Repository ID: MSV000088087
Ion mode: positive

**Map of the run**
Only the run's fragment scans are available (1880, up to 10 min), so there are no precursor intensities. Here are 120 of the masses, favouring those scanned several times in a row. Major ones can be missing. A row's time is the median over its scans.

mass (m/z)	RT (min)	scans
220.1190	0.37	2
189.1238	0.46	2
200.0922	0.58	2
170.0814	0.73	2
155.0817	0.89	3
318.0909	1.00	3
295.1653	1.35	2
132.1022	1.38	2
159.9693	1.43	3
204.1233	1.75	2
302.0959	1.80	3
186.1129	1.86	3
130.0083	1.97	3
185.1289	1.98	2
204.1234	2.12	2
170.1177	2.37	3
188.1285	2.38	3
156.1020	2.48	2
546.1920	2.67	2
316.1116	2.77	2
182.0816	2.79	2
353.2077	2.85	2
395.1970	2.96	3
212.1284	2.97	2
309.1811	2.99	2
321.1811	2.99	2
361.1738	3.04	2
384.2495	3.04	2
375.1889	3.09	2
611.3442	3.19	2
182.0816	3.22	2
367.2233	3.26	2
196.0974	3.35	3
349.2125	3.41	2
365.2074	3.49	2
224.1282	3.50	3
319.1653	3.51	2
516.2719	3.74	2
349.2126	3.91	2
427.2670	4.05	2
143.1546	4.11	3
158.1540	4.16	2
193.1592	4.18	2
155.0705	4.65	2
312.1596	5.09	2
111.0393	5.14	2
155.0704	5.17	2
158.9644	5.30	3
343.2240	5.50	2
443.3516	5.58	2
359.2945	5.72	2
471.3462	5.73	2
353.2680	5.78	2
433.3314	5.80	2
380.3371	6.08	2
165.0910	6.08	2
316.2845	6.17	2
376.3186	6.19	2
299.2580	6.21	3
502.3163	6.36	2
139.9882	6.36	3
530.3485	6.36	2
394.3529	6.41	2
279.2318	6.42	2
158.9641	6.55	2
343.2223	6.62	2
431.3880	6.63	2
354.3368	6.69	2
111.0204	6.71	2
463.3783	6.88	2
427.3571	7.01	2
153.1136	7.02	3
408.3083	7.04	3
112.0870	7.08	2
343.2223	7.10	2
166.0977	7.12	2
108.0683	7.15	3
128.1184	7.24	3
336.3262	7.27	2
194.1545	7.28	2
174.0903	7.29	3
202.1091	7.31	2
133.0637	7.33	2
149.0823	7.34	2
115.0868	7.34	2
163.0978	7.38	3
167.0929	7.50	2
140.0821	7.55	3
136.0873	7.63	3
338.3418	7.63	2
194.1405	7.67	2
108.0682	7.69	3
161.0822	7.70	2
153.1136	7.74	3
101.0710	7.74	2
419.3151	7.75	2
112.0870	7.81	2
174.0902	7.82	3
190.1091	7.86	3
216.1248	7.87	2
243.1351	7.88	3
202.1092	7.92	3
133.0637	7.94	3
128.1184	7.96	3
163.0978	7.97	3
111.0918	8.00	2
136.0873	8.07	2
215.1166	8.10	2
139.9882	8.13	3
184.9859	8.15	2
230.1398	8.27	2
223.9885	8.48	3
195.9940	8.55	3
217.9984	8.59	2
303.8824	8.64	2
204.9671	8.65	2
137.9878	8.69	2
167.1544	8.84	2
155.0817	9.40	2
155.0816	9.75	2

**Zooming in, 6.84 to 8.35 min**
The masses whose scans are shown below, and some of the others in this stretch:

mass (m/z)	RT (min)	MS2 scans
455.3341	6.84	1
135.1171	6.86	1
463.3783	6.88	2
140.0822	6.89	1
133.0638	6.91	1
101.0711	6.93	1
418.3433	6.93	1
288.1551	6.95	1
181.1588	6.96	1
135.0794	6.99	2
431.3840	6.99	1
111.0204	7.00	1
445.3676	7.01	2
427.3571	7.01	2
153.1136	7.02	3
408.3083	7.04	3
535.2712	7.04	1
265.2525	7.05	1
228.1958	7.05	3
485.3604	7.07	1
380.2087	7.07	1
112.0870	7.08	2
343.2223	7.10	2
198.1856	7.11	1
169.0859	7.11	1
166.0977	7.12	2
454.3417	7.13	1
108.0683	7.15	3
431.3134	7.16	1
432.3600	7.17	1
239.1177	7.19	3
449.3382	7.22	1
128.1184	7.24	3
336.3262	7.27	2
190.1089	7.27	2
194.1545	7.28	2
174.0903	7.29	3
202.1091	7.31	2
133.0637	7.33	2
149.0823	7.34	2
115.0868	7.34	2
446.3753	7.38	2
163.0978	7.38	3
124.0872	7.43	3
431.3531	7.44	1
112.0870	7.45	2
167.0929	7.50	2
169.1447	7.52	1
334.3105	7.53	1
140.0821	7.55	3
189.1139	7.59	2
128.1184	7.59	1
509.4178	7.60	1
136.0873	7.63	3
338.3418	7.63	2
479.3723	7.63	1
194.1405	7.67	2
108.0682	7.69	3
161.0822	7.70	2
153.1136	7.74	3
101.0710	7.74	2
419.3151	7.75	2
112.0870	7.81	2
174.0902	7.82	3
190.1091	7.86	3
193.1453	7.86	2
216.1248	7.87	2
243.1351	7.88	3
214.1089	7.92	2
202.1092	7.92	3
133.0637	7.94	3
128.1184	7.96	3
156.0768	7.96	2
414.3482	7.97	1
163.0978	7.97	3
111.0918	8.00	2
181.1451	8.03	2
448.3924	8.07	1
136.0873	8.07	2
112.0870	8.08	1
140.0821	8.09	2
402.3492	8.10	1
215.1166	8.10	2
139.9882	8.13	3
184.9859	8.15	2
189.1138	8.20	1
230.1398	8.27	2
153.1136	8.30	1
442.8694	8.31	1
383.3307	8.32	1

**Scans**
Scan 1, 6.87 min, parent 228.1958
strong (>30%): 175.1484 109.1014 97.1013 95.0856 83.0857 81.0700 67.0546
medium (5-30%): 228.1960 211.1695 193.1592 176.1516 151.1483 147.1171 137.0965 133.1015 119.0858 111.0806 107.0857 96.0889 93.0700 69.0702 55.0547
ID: Ion formula C13H26NO2+; adduct and structure open. Likely class: Fatty Acyls.
Annotated peaks: 228.1960 C13H26NO2+ precursor | 211.1695 C13H23O2+ loss of NH3 | 193.1592 C13H21O+ loss of H2O + NH3 | 175.1484 C13H19+ loss of 2 H2O + NH3 | 151.1483 C11H19+ loss of C2H7NO2 | 147.1171 C11H15+ | 133.1015 C10H13+ | 119.0858 C9H11+ | 111.0806 C7H11O+ loss of C6H15NO | 109.1014 C8H13+ loss of C5H13NO2 | 107.0857 C8H11+ | 97.1013 C7H13+ loss of C6H13NO2 | 95.0856 C7H11+ loss of C6H15NO2 | 93.0700 C7H9+ | 83.0857 C6H11+ loss of C7H15NO2 | 81.0700 C6H9+ loss of C7H17NO2 | 69.0702 C5H9+ loss of C8H17NO2 | 67.0546 C5H7+ loss of C8H19NO2 | 55.0547 C4H7+ loss of C9H19NO2

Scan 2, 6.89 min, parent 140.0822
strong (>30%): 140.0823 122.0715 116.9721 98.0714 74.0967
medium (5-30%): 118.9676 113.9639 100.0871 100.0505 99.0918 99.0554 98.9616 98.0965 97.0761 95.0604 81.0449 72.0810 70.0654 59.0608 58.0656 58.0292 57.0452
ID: C6H10N3O+; most likely C6H9N3O as [M+H]+. No structure assigned.
Annotated peaks: 140.0823 C6H10N3O+ precursor | 122.0715 C6H8N3+ loss of H2O | 100.0505 C3H6N3O+ loss of C3H4 | 99.0554 C4H7N2O+ loss of C2H3N | 98.0714 C4H8N3+ loss of C2H2O | 97.0761 C5H9N2+ loss of HNCO | 95.0604 C5H7N2+ loss of CH3NO | 81.0449 C4H5N2+ loss of C2H5NO | 72.0810 C4H10N+ loss of C2N2O | 70.0654 C4H8N+ loss of C2H2N2O | 59.0608 C2H7N2+ loss of C4H3NO | 58.0656 C3H8N+ loss of C3H2N2O | 58.0292 C2H4NO+ loss of C4H6N2 | 57.0452 C2H5N2+ loss of C4H5NO

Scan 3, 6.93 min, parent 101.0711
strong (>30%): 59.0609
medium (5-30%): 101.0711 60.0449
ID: C4H9N2O+; most likely C4H8N2O as [M+H]+. No structure assigned. Likely class: Carboxylic acids and derivatives.
Candidates for C4H8N2O [M+H]+, with the chance of each: N-(1-aminoethylidene)acetamide, CC(=O)N=C(C)N, p=20% | N-(methyliminomethyl)acetamide, CN=CNC(C)=O, p=5% | none of these, p=75%
Annotated peaks: 101.0711 C4H9N2O+ precursor | 60.0449 C2H6NO+ loss of C2H3N | 59.0609 C2H7N2+ loss of C2H2O

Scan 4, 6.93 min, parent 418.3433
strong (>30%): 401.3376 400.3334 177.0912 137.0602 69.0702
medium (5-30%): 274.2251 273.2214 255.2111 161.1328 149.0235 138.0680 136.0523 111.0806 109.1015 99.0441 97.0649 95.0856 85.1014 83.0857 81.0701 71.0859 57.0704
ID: Formula candidates: C25H44N3O2+, score 0.84. The first would be C25H43N3O2 as [M+H]+. Under C25H44N3O2+: assigned product ions: 400.3334 C25H42N3O+, 273.2214 C19H29O+, 255.2111 C19H27+, 177.0912 C11H13O2+, 161.1328 C12H17+, 137.0602 C8H9O2+, 111.0806 C7H11O+, 109.1015 C8H13+, 99.0441 C5H7O2+, 97.0649 C6H9O+, 95.0856 C7H11+, 85.1014 C6H13+, 83.0857 C6H11+, 81.0701 C6H9+, 71.0859 C5H11+, 69.0702 C5H9+, 57.0704 C4H9+. Precursor loses H2O to 400.3334.

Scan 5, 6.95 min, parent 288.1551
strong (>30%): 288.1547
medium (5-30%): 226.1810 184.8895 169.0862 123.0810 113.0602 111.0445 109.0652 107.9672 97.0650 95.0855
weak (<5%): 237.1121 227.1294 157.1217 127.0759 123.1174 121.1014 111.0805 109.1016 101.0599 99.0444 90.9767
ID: By mass alone: 127.0759 C7H11O2+, 123.1174 C9H15+, 123.0810 C8H11O+, 113.0602 C6H9O2+, 111.0805 C7H11O+, 111.0445 C6H7O2+, 109.1016 C8H13+, 109.0652 C7H9O+, 101.0599 C5H9O2+, 99.0444 C5H7O2+, 97.0650 C6H9O+, 95.0855 C7H11+.

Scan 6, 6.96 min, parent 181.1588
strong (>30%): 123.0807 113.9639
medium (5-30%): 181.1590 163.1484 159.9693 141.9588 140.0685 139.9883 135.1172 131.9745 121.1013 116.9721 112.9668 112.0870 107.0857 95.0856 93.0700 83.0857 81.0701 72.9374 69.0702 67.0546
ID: Best ion formula, uncertain: C12H21O+.

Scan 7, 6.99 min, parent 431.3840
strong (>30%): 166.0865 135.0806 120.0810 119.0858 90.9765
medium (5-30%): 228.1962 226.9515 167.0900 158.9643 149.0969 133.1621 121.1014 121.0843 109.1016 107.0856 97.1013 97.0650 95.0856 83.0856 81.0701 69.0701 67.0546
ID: Formula candidates: C24H51N2O4+, score 0.41. By mass alone: 149.0969 C10H13O+, 135.0806 C9H11O+, 121.1014 C9H13+, 120.0810 C8H10N+, 119.0858 C9H11+, 109.1016 C8H13+, 107.0856 C8H11+, 97.1013 C7H13+, 97.0650 C6H9O+, 95.0856 C7H11+, 83.0856 C6H11+, 81.0701 C6H9+, 69.0701 C5H9+, 67.0546 C5H7+. Commonly read as 120.0810 (phenylalanine immonium), though other structures fit.

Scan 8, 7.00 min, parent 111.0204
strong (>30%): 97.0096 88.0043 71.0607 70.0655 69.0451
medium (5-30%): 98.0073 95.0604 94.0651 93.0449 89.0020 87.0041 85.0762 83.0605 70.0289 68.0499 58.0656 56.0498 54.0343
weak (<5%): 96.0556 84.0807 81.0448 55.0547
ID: Unassigned.

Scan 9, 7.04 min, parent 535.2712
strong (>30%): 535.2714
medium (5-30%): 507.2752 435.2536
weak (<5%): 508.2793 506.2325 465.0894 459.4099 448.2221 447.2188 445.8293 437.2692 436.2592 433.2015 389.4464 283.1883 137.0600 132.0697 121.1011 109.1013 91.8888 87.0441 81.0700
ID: By mass alone: 137.0600 C8H9O2+, 121.1011 C9H13+, 109.1013 C8H13+, 87.0441 C4H7O2+, 81.0700 C6H9+.

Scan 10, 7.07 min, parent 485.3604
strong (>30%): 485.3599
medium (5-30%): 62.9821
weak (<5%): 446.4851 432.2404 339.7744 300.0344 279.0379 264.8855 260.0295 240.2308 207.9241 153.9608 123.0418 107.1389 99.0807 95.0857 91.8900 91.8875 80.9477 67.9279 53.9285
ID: Best ion formula, uncertain: C29H50NaO4+. Another ion of the same compound would help confirm this.

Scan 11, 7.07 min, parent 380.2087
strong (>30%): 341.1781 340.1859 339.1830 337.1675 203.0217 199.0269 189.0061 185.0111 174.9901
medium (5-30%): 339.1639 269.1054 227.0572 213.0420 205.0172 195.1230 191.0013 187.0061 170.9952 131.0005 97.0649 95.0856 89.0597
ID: Likely metal adduct ion.

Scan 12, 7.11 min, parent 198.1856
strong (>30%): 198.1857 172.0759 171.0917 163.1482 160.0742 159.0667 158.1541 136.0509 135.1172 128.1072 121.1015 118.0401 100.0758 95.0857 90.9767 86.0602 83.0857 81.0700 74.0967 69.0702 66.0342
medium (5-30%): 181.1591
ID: C12H24NO+; most likely C12H23NO as [M+H]+. No structure assigned.
Annotated peaks: 198.1857 C12H24NO+ precursor | 181.1591 C12H21O+ loss of NH3 | 163.1482 C12H19+ loss of H2O + NH3 | 158.1541 C9H20NO+ loss of C3H4 | 135.1172 C10H15+ | 128.1072 C7H14NO+ loss of C5H10 | 121.1015 C9H13+ | 100.0758 C5H10NO+ loss of C7H14 | 95.0857 C7H11+ loss of C5H13NO | 86.0602 C4H8NO+ loss of C8H16 | 83.0857 C6H11+ loss of C6H13NO | 81.0700 C6H9+ loss of C6H15NO | 74.0967 C4H12N+ loss of C8H12O | 69.0702 C5H9+ loss of C7H15NO | 66.0342 C4H4N+

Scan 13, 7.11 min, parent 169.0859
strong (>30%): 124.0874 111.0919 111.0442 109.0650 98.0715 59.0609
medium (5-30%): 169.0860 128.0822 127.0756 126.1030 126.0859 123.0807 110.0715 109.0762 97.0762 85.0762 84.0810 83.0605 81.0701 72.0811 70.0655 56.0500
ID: Precursor loses C2H2O to 127.0756, CH2O2 to 123.0807, C2H4O2 to 109.0650. By mass alone: 128.0822 C5H10N3O+, 127.0756 C7H11O2+, 124.0874 C6H10N3+, 123.0807 C8H11O+, 111.0919 C6H11N2+, 111.0442 C6H7O2+, 110.0715 C5H8N3+, 109.0762 C6H9N2+, 109.0650 C7H9O+, 98.0715 C4H8N3+, 97.0762 C5H9N2+, 81.0701 C6H9+, 59.0609 C2H7N2+. Commonly read as 110.0715 (histidine immonium), though other structures fit.

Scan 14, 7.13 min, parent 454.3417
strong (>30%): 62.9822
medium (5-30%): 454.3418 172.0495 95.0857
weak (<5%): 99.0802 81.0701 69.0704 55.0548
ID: Best ion formula, uncertain: C28H44N3O2+. This scan alone may not settle the call. Much of the strong signal is not assigned to this ion.

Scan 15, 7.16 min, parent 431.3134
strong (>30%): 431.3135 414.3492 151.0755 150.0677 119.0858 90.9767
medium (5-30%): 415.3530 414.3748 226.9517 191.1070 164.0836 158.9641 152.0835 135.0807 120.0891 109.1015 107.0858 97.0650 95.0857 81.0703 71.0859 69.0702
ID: By mass alone: 135.0807 C9H11O+, 119.0858 C9H11+, 109.1015 C8H13+, 107.0858 C8H11+, 97.0650 C6H9O+, 95.0857 C7H11+, 81.0703 C6H9+, 71.0859 C5H11+, 69.0702 C5H9+.

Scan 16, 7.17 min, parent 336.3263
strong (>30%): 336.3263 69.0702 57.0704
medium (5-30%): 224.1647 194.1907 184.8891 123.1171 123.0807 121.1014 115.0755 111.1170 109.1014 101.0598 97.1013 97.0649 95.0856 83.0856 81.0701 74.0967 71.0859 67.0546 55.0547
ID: Probably FA 18:2 amide of isobutylamine, C22H41NO, as [M+H]+.
Annotated peaks: 336.3263 C22H42NO+ precursor | 194.1907 C13H24N+ loss of C9H18O | 123.1171 C9H15+ | 123.0807 C8H11O+ | 121.1014 C9H13+ | 111.1170 C8H15+ | 109.1014 C8H13+ | 97.1013 C7H13+ | 97.0649 C6H9O+ | 95.0856 C7H11+ | 83.0856 C6H11+ | 81.0701 C6H9+ | 74.0967 C4H12N+ | 71.0859 C5H11+ | 69.0702 C5H9+ | 67.0546 C5H7+ | 57.0704 C4H9+ | 55.0547 C4H7+

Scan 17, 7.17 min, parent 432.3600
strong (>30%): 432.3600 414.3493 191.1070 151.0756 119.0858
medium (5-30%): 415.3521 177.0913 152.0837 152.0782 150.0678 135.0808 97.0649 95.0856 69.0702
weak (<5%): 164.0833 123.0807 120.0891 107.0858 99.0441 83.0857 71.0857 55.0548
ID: Formula candidates: C26H46N3O2+, score 0.49. Precursor loses H2O to 414.3493. By mass alone: 151.0756 C9H11O2+, 135.0808 C9H11O+, 119.0858 C9H11+, 97.0649 C6H9O+, 95.0856 C7H11+, 69.0702 C5H9+.

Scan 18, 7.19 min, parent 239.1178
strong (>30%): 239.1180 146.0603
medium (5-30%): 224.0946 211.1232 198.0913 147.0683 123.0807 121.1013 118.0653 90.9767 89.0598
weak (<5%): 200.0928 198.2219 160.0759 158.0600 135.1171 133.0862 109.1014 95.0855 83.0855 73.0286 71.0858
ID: C15H15N2O+; most likely C15H14N2O as [M+H]+. No structure assigned. This scan alone may not settle the call.
Candidates for C15H14N2O [M+H]+, with the chance of each: 1-methyl-3-(pyridin-4-ylmethyl)-3H-indol-2-one, CN1C(=O)C(Cc2ccncc2)c2ccccc21, p=9% | 1-methyl-3-(pyridin-3-ylmethyl)-3H-indol-2-one, CN1C(=O)C(Cc2cccnc2)c2ccccc21, p=3% | none of these, p=88%
Annotated peaks: 239.1180 C15H15N2O+ precursor | 224.0946 C14H12N2O+• | 211.1232 C14H15N2+ loss of CO | 198.0913 C13H12NO+ loss of C2H3N | 160.0759 C10H10NO+ loss of C5H5N | 158.0600 C10H8NO+ loss of C5H7N | 147.0683 C9H9NO+• | 146.0603 C9H8NO+ loss of C6H7N | 123.0807 C8H11O+ loss of C7H4N2 | 118.0653 C8H8N+ loss of C7H7NO | 95.0855 C7H11+ loss of C8H4N2O

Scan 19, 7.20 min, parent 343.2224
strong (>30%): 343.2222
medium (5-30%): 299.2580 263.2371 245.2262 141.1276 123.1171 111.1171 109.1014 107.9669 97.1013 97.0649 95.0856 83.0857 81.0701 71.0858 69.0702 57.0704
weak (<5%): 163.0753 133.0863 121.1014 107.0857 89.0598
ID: By mass alone: 141.1276 C9H17O+, 133.0863 C6H13O3+, 123.1171 C9H15+, 121.1014 C9H13+, 111.1171 C8H15+, 109.1014 C8H13+, 107.0857 C8H11+, 97.1013 C7H13+, 97.0649 C6H9O+, 95.0856 C7H11+, 89.0598 C4H9O2+, 83.0857 C6H11+, 81.0701 C6H9+, 71.0858 C5H11+, 69.0702 C5H9+, 57.0704 C4H9+. Commonly read as 133.0863 (polyethylene glycol unit), 89.0598 (polyethylene glycol unit), though other structures fit.

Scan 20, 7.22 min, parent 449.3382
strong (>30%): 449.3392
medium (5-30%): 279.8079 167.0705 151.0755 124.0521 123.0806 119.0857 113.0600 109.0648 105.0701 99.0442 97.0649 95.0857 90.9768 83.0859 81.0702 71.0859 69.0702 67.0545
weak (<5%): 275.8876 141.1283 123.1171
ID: Best ion formula, uncertain: C29H46NaO2+. Another ion of the same compound would help confirm this.
Annotated peaks: 449.3392 C29H46NaO2+ precursor | 151.0755 C9H11O2+ | 141.1283 C9H17O+ | 124.0521 C7H8O2+• | 123.1171 C9H15+ | 123.0806 C8H11O+ | 119.0857 C9H11+ | 113.0600 C6H9O2+ | 109.0648 C7H9O+ | 105.0701 C8H9+ | 99.0442 C5H7O2+ | 97.0649 C6H9O+ | 95.0857 C7H11+ | 83.0859 C6H11+ | 81.0702 C6H9+ | 71.0859 C5H11+ | 69.0702 C5H9+ | 67.0545 C5H7+

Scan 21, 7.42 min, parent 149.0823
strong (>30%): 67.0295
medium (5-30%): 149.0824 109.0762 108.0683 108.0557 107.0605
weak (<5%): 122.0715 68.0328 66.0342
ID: Ion formula C7H9N4+; adduct and structure open.
Annotated peaks: 149.0824 C7H9N4+ precursor | 122.0715 C6H8N3+ loss of HCN | 109.0762 C6H9N2+ loss of CN2 | 108.0557 C5H6N3+ loss of C2H3N | 107.0605 C6H7N2+ loss of CH2N2 | 67.0295 C3H3N2+ loss of C4H6N2 | 66.0342 C4H4N+ loss of C3H5N3

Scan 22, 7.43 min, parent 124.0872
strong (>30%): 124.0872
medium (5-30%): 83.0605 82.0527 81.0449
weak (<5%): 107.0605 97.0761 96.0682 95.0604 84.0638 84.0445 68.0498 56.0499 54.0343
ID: Ion formula C6H10N3+; adduct and structure open.
Annotated peaks: 124.0872 C6H10N3+ precursor | 107.0605 C6H7N2+ loss of NH3 | 97.0761 C5H9N2+ loss of HCN | 83.0605 C4H7N2+ loss of C2H3N | 81.0449 C4H5N2+ loss of C2H5N | 68.0498 C4H6N+ loss of C2H4N2 | 56.0499 C3H6N+ loss of C3H4N2 | 54.0343 C3H4N+ loss of C3H6N2

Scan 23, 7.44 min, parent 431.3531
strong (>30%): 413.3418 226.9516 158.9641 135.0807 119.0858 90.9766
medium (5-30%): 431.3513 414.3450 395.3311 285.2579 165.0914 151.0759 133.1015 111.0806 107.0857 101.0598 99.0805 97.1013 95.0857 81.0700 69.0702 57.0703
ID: Best ion formula, uncertain: C28H47O3+.
Annotated peaks: 431.3513 C28H47O3+ precursor | 413.3418 C28H45O2+ loss of H2O | 395.3311 C28H43O+ loss of 2 H2O | 285.2579 C21H33+ loss of C7H14O3 | 165.0914 C10H13O2+ | 151.0759 C9H11O2+ | 135.0807 C9H11O+ | 133.1015 C10H13+ | 119.0858 C9H11+ | 111.0806 C7H11O+ | 107.0857 C8H11+ | 101.0598 C5H9O2+ | 99.0805 C6H11O+ | 97.1013 C7H13+ | 95.0857 C7H11+ | 81.0700 C6H9+ | 69.0702 C5H9+ | 57.0703 C4H9+

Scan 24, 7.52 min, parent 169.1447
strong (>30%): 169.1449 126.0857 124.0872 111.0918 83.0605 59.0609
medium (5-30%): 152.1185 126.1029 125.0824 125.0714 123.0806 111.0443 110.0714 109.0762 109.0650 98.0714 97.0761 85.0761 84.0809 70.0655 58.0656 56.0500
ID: C8H17N4+; most likely C8H16N4 as [M+H]+. No structure assigned.
Annotated peaks: 169.1449 C8H17N4+ precursor | 152.1185 C8H14N3+ loss of NH3 | 126.1029 C6H12N3+ loss of C2H5N | 125.0824 C5H9N4+ loss of C3H8 | 124.0872 C6H10N3+ loss of C2H7N | 111.0918 C6H11N2+ loss of C2H6N2 | 110.0714 C5H8N3+ loss of C3H9N | 109.0762 C6H9N2+ loss of C2H8N2 | 98.0714 C4H8N3+ loss of C4H9N | 97.0761 C5H9N2+ loss of C3H8N2 | 85.0761 C4H9N2+ loss of C4H8N2 | 84.0809 C5H10N+ loss of C3H7N3 | 83.0605 C4H7N2+ loss of C4H10N2 | 70.0655 C4H8N+ loss of C4H9N3 | 59.0609 C2H7N2+ loss of C6H10N2 | 58.0656 C3H8N+ loss of C5H9N3 | 56.0500 C3H6N+ loss of C5H11N3

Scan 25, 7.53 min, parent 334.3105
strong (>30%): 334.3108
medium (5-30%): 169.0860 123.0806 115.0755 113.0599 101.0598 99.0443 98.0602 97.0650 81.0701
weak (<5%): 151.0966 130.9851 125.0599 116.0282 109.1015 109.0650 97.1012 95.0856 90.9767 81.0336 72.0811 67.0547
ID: Ion formula C22H40NO+; adduct and structure open.
Annotated peaks: 334.3108 C22H40NO+ precursor | 123.0806 C8H11O+ | 109.1015 C8H13+ | 109.0650 C7H9O+ | 98.0602 C5H8NO+ | 97.1012 C7H13+ | 97.0650 C6H9O+ | 95.0856 C7H11+ | 81.0701 C6H9+ | 81.0336 C5H5O+ | 72.0811 C4H10N+ | 67.0547 C5H7+

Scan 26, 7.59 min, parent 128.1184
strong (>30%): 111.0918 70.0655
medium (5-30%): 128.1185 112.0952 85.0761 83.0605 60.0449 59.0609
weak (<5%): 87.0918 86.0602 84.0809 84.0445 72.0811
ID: Ion formula C6H14N3+; adduct and structure open.
Candidates for C6H13N3 [M+H]+, with the chance of each: 2-(2-methyl-4,5-dihydroimidazol-1-yl)ethanamine, CC1=NCCN1CCN, p=10% | none of these, p=90%
Annotated peaks: 128.1185 C6H14N3+ precursor | 111.0918 C6H11N2+ loss of NH3 | 85.0761 C4H9N2+ loss of C2H5N | 84.0809 C5H10N+ loss of CH4N2 | 83.0605 C4H7N2+ loss of C2H7N | 70.0655 C4H8N+ loss of C2H6N2 | 59.0609 C2H7N2+ loss of C4H7N

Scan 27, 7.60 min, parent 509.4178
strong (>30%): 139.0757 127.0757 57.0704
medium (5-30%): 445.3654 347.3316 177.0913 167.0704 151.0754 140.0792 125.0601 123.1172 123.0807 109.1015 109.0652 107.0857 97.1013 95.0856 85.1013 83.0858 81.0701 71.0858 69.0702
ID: By mass alone: 139.0757 C8H11O2+, 127.0757 C7H11O2+, 125.0601 C7H9O2+, 123.1172 C9H15+, 123.0807 C8H11O+, 109.1015 C8H13+, 109.0652 C7H9O+, 107.0857 C8H11+, 97.1013 C7H13+, 95.0856 C7H11+, 85.1013 C6H13+, 83.0858 C6H11+, 81.0701 C6H9+, 71.0858 C5H11+, 69.0702 C5H9+, 57.0704 C4H9+.

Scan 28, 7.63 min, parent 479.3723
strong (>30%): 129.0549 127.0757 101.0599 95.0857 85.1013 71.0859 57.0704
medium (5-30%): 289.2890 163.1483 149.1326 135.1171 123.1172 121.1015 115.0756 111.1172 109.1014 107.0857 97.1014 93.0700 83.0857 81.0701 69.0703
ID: Formula candidates: C29H51O5+, score 0.68. Under C29H51O5+: assigned ions: 289.2890 C21H37+, 163.1483 C12H19+, 149.1326 C11H17+, 135.1171 C10H15+, 129.0549 C6H9O3+, 127.0757 C7H11O2+, 123.1172 C9H15+, 121.1015 C9H13+, 115.0756 C6H11O2+, 111.1172 C8H15+, 109.1014 C8H13+, 107.0857 C8H11+, 101.0599 C5H9O2+, 97.1014 C7H13+, 95.0857 C7H11+, 93.0700 C7H9+, 85.1013 C6H13+, 83.0857 C6H11+, 81.0701 C6H9+, 71.0859 C5H11+, 69.0703 C5H9+, 57.0704 C4H9+.

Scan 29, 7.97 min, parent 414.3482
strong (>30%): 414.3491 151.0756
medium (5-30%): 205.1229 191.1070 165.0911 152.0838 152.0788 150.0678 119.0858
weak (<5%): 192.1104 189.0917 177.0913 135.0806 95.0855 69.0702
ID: By mass alone: 151.0756 C9H11O2+, 119.0858 C9H11+.

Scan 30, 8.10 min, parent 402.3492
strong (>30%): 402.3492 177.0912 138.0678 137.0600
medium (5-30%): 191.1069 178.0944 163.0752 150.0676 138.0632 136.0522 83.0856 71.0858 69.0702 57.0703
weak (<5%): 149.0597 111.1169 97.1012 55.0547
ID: By mass alone: 137.0600 C8H9O2+, 83.0856 C6H11+, 71.0858 C5H11+, 69.0702 C5H9+, 57.0703 C4H9+.

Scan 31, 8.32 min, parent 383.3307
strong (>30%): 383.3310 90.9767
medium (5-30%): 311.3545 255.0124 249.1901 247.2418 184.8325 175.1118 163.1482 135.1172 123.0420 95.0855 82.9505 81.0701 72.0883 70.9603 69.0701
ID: Best ion formula, uncertain: C27H43O+. The call may need more than this one scan.

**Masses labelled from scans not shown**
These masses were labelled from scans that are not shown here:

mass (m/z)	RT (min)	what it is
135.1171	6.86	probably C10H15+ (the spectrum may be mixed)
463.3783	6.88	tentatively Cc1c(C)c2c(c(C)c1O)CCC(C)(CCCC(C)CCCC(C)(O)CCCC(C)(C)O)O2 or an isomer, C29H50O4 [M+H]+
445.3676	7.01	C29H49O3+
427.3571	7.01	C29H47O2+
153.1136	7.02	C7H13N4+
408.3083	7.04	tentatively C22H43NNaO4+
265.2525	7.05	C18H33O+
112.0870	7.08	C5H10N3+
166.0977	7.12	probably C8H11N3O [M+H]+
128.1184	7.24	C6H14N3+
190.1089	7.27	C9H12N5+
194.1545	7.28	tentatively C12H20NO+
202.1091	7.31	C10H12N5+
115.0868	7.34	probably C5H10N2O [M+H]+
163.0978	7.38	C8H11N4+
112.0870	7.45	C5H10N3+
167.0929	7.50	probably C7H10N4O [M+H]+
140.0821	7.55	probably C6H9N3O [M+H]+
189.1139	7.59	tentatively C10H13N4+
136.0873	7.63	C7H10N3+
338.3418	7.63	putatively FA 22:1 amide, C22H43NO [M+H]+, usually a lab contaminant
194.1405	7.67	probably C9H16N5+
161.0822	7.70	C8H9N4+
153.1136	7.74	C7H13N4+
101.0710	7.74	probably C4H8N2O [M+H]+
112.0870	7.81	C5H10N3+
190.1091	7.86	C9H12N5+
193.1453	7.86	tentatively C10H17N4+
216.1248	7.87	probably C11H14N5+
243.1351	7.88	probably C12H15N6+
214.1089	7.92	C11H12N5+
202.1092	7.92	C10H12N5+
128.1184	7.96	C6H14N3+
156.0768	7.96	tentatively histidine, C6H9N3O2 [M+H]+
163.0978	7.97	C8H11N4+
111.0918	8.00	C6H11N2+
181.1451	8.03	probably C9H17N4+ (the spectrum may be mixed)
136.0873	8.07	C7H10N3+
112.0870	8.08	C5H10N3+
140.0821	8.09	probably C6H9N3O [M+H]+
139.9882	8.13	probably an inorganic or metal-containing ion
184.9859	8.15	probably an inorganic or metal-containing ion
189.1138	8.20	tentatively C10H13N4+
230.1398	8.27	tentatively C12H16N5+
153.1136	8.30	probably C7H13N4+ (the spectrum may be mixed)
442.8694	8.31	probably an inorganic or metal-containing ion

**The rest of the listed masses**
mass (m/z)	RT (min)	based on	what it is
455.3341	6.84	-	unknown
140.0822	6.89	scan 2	probably C6H9N3O [M+H]+
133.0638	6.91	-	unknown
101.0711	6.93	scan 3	probably C4H8N2O [M+H]+
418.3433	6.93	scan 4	unknown
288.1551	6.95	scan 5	unknown
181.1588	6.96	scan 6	tentatively C12H21O+
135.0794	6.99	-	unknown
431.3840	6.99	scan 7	unknown
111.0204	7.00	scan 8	unknown
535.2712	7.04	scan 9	unknown
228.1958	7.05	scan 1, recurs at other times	C13H26NO2+ (perhaps background, or a peak's tail)
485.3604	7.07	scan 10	tentatively C29H50NaO4+
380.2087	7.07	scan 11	probably a metal adduct ion
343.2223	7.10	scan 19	unknown
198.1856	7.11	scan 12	probably C12H23NO [M+H]+
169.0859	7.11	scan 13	unknown
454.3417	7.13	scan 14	tentatively C28H44N3O2+ (the spectrum may be mixed)
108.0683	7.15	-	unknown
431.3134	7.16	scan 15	unknown
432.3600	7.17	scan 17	unknown
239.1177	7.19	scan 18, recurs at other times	probably C15H14N2O [M+H]+ (perhaps background, or a peak's tail)
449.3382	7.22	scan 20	tentatively C29H46NaO2+
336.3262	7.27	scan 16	likely FA 18:2 amide of isobutylamine, C22H41NO [M+H]+
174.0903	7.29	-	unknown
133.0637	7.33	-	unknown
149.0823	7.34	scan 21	C7H9N4+
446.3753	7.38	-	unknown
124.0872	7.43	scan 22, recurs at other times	C6H10N3+ (perhaps background, or a peak's tail)
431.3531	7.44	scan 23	tentatively C28H47O3+
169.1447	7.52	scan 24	probably C8H16N4 [M+H]+
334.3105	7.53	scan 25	C22H40NO+
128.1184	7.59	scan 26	C6H14N3+
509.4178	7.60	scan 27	unknown
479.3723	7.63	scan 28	unknown
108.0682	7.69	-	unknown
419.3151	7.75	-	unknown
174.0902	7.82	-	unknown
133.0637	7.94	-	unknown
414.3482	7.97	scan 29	unknown
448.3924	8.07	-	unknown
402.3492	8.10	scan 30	unknown
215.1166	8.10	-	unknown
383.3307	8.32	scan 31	tentatively C27H43O+